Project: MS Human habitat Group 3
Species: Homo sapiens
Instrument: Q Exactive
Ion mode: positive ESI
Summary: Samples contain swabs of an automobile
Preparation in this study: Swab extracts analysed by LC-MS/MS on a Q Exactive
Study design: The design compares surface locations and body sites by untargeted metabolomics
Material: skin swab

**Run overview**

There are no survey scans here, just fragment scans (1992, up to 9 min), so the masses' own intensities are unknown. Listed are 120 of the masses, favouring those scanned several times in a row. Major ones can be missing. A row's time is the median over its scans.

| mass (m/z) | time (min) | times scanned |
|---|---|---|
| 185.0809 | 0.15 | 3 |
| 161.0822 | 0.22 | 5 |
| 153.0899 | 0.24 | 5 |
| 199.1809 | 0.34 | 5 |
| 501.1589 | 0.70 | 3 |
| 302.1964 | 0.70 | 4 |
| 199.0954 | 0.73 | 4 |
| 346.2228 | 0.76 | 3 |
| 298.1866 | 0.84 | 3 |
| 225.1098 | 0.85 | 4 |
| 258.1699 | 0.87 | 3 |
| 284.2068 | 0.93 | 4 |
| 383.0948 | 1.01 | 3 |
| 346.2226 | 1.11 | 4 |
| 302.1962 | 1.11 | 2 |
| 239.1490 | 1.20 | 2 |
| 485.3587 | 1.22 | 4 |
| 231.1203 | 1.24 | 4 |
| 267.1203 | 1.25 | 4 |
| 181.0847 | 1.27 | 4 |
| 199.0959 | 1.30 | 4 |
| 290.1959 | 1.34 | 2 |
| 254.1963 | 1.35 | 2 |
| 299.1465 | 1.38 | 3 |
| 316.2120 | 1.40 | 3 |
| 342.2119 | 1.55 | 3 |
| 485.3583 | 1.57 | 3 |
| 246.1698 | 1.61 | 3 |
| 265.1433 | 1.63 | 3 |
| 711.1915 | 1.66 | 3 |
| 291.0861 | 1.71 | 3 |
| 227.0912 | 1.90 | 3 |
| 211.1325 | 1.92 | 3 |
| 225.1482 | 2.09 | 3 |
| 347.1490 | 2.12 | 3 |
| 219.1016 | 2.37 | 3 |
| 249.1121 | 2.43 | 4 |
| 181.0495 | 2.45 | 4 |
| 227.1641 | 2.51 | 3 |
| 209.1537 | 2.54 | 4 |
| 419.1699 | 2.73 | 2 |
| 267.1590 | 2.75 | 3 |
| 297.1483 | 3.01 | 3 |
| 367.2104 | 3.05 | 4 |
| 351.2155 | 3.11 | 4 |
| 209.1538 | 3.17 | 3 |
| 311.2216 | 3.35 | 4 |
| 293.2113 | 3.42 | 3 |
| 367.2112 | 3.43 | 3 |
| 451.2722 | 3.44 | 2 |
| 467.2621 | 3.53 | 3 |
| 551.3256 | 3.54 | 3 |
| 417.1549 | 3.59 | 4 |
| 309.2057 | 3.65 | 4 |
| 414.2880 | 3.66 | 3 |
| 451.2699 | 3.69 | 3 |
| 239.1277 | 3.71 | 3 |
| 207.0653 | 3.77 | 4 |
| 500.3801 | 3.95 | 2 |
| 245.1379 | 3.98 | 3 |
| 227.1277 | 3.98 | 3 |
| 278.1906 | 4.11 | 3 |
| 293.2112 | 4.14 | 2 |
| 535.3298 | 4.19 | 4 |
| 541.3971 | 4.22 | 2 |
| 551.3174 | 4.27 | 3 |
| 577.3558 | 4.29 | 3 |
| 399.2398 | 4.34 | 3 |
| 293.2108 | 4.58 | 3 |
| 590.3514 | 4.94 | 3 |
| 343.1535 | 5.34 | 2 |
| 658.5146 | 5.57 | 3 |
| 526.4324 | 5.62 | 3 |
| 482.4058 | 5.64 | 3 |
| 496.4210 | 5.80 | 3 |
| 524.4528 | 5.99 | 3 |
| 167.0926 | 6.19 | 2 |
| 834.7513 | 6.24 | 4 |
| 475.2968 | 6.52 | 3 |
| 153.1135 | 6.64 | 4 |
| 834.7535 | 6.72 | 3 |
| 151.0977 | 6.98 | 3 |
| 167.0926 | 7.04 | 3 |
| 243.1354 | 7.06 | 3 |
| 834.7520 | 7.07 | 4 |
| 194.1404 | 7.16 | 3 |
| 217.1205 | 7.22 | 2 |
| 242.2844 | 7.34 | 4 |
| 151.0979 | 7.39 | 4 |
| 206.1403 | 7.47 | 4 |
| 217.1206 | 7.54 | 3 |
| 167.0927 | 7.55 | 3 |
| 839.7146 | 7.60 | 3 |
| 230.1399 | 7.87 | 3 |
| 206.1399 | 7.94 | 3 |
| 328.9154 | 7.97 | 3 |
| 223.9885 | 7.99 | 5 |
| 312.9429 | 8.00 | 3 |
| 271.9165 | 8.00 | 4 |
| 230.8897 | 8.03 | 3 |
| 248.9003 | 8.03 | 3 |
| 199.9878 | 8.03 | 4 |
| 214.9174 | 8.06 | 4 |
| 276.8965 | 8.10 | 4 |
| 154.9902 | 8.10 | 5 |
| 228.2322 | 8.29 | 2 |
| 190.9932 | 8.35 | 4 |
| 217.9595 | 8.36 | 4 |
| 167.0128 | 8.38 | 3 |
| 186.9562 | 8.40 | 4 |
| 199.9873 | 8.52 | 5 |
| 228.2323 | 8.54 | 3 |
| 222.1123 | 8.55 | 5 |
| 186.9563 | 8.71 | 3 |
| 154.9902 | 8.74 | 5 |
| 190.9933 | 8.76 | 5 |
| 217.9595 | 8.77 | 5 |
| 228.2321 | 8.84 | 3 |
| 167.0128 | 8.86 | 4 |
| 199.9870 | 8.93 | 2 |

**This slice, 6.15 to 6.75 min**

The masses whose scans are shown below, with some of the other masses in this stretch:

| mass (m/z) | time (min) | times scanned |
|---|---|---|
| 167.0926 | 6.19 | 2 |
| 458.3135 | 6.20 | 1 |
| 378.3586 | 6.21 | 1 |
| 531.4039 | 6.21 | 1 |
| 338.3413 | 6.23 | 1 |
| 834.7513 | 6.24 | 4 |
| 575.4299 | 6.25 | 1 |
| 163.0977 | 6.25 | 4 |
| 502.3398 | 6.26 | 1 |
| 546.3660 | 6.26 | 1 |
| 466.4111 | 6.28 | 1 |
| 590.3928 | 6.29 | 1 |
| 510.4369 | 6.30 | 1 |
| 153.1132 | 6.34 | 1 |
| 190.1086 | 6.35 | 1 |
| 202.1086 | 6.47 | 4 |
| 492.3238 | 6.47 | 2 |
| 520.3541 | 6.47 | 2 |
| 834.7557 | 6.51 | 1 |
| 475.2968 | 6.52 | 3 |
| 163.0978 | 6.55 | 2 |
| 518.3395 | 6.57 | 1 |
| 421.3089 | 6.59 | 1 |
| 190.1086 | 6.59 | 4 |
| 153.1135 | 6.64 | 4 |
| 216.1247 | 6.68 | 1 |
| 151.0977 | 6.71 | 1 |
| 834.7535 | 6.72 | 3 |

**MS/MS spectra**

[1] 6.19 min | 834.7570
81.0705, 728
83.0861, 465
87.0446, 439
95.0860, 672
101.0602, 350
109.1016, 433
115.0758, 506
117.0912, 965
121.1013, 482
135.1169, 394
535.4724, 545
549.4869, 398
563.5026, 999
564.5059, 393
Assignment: Level 3: TG 49:2 | C52H96O6 | [M+NH4]+.

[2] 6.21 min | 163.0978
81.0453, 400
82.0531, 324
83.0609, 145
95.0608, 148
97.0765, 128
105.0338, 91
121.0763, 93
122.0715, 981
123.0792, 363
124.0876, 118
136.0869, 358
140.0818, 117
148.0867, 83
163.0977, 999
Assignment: Ion formula C8H11N4+; adduct and structure open. Estimated probability 1.00.

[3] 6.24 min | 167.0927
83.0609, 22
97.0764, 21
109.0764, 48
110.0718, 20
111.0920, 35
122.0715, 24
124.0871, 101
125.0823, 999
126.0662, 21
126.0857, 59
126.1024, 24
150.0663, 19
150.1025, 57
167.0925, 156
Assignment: C7H11N4O+; most likely C7H10N4O as [M+H]+. No structure assigned. Estimated probability 0.95.
Structure candidates for C7H10N4O [M+H]+, most likely first:
CC(=O)Nc1nc(C)nc(C)n1 (in silico) (0.06)
CC(=O)Nc1nnc(C)c(C)n1 (in silico) (0.05)
N-[6-(methylamino)pyrimidin-4-yl]acetamide, CNc1cc(NC(C)=O)ncn1 (0.04)
none of these (0.85)

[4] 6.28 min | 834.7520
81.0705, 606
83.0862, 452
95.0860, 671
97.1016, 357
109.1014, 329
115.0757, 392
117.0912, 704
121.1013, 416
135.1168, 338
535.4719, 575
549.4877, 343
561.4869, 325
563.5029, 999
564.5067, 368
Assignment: Ion formula C52H100NO6+; adduct and structure open. Estimated probability 0.99.

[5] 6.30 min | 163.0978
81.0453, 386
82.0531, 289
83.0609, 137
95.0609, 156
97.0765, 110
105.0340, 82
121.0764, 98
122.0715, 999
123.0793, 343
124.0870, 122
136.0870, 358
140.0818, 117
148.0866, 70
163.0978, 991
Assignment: Ion formula C8H11N4+; adduct and structure open. Estimated probability 1.00.

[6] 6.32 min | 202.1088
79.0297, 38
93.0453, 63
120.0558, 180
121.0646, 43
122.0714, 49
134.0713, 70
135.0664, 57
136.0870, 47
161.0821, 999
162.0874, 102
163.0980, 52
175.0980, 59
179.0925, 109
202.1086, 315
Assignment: Ion formula C10H12N5+; adduct and structure open. Estimated probability 0.99.

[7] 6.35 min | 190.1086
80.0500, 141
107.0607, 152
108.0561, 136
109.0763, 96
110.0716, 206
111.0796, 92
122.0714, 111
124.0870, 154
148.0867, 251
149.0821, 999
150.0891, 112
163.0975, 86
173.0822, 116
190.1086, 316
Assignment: Ion formula C9H12N5+; adduct and structure open. Estimated probability 0.97.

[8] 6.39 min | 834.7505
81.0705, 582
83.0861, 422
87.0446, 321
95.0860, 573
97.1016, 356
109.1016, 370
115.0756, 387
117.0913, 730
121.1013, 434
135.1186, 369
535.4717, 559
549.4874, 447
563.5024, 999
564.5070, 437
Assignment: triacylglycerol; TG 49:2; C52H96O6; [M+NH4]+. Sum composition; the individual chains are not resolved.

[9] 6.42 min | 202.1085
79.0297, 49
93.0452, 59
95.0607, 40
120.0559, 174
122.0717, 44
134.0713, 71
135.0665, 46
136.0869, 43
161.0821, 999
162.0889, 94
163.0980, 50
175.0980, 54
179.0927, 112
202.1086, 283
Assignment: Ion formula C10H12N5+; adduct and structure open. Estimated probability 0.99.

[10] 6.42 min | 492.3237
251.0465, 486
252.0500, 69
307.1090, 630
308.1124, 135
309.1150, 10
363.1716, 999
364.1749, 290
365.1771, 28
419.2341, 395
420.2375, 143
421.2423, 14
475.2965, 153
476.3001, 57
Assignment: [M+NH4]+ of C28H43O4P; best candidate, uncertain: bis(2,4-ditert-butylphenyl) hydrogen phosphate, CC(C)(C)c1ccc(OP(=O)(O)Oc2ccc(C(C)(C)C)cc2C(C)(C)C)c(C(C)(C)C)c1. Estimated probability 0.64.
Structure candidates for C28H43O4P [M+NH4]+, most likely first:
bis(2,4-ditert-butylphenyl) hydrogen phosphate, CC(C)(C)c1ccc(OP(=O)(O)Oc2ccc(C(C)(C)C)cc2C(C)(C)C)c(C(C)(C)C)c1 (0.64)
bis(2,6-ditert-butylphenyl) hydrogen phosphate, CC(C)(C)c1cccc(C(C)(C)C)c1OP(=O)(O)Oc1c(C(C)(C)C)cccc1C(C)(C)C (0.04)
bis(3,5-ditert-butylphenyl) hydrogen phosphate, CC(C)(C)c1cc(OP(=O)(O)Oc2cc(C(C)(C)C)cc(C(C)(C)C)c2)cc(C(C)(C)C)c1 (0.03)
none of these (0.29)

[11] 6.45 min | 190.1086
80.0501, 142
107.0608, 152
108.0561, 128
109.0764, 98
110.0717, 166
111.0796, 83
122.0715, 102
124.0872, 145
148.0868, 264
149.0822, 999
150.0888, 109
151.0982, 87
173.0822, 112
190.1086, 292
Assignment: Ion formula C9H12N5+; adduct and structure open. Estimated probability 0.97.

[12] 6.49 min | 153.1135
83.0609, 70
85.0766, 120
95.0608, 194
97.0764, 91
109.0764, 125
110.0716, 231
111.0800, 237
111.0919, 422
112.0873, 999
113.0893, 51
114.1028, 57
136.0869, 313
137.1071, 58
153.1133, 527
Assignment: Ion formula C7H13N4+; adduct and structure open. Estimated probability 1.00.

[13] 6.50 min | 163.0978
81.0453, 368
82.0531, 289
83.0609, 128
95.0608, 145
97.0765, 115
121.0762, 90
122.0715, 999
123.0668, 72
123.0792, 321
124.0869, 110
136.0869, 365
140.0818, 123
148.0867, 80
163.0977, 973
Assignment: Ion formula C8H11N4+; adduct and structure open. Estimated probability 1.00.

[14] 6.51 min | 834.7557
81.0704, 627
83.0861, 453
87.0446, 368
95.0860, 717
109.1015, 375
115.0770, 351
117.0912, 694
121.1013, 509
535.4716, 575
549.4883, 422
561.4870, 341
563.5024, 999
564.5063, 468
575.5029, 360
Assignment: [M+NH4]+ of TG 49:2, C52H96O6 (rule-based lipid annotation).

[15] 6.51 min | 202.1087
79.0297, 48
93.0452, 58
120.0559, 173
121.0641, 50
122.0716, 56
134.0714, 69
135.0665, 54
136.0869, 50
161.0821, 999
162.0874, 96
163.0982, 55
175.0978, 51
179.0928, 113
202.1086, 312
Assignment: Ion formula C10H12N5+; adduct and structure open. Estimated probability 0.99.

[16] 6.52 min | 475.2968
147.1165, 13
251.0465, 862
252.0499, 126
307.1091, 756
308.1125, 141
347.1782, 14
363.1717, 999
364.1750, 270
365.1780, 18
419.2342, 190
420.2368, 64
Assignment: Appears at about the same time as scan 10, and the two masses fit one molecule, C28H43O4P, as [M+NH4]+ there and [M+H]+ here. The ion is then C28H44O4P+.

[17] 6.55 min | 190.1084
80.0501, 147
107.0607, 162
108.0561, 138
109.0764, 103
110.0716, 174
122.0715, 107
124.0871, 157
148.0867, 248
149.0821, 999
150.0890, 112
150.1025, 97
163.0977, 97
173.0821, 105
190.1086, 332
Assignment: Ion formula C9H12N5+; adduct and structure open. Estimated probability 0.97.

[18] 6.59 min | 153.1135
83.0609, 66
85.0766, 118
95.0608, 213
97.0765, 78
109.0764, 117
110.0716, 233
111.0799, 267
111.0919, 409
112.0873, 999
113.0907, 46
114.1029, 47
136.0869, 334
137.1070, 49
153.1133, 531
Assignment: Ion formula C7H13N4+; adduct and structure open. Estimated probability 1.00.

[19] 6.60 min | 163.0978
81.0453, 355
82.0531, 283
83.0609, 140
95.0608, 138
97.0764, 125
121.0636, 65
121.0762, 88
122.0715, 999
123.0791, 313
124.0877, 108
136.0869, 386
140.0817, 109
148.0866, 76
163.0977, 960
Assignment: Ion formula C8H11N4+; adduct and structure open. Estimated probability 1.00.

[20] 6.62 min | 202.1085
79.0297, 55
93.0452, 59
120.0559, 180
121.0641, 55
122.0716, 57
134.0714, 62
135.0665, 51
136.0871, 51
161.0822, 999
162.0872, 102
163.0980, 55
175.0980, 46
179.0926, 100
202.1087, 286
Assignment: Ion formula C10H12N5+; adduct and structure open. Estimated probability 0.99.

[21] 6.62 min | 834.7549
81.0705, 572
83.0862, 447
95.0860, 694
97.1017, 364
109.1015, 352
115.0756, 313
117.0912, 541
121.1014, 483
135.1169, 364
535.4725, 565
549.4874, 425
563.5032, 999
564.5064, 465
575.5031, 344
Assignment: Ion formula C52H100NO6+; adduct and structure open. Estimated probability 0.99.

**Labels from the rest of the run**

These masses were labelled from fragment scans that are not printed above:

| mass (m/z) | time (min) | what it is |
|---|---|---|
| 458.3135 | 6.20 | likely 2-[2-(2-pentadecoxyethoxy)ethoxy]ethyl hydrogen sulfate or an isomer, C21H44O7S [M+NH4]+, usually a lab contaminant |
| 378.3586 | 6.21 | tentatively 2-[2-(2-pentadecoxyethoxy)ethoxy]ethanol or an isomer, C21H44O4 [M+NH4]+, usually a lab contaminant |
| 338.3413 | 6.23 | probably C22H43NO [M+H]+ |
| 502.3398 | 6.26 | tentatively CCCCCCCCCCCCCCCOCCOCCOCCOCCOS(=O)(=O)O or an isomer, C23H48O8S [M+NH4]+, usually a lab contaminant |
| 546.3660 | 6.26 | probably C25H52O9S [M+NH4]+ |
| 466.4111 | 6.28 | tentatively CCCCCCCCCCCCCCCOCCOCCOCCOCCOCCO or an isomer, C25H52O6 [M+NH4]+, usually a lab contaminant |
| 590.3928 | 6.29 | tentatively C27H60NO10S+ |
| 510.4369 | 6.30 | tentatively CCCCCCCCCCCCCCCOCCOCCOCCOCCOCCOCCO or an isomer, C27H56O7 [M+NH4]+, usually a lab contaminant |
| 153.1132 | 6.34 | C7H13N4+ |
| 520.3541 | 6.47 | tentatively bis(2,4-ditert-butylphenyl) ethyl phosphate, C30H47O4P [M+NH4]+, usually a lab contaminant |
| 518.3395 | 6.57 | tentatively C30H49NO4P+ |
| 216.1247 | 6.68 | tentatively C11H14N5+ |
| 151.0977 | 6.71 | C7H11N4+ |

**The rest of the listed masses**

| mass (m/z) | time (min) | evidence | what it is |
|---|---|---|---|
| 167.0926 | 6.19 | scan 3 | probably C7H10N4O [M+H]+ |
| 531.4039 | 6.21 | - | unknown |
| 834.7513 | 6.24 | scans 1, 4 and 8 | TG 49:2, C52H96O6 [M+NH4]+ |
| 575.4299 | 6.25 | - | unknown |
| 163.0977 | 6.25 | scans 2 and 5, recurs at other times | C8H11N4+ (perhaps background, or a peak's tail) |
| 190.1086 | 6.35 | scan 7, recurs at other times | C9H12N5+ (perhaps background, or a peak's tail) |
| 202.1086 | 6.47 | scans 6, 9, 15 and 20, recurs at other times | C10H12N5+ (perhaps background, or a peak's tail) |
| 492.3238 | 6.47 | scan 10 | tentatively bis(2,4-ditert-butylphenyl) hydrogen phosphate, C28H43O4P [M+NH4]+, usually a lab contaminant |
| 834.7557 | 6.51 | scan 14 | TG 49:2, C52H96O6 [M+NH4]+ |
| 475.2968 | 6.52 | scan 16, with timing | probably [M+H]+ of the molecule that gives 492.3238 (C28H43O4P), usually a lab contaminant |
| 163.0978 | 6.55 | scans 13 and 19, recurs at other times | C8H11N4+ (perhaps background, or a peak's tail) |
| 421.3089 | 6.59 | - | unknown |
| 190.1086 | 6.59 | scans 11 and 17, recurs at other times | C9H12N5+ (perhaps background, or a peak's tail) |
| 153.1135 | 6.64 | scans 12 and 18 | C7H13N4+ |
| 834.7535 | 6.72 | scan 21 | C52H100NO6+ |

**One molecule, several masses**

- At 6.47 min, 2 masses probably come from one molecule, tentatively bis(2,4-ditert-butylphenyl) hydrogen phosphate (C28H43O4P), usually a lab contaminant: 492.3238 [M+NH4]+ and 475.2968 [M+H]+.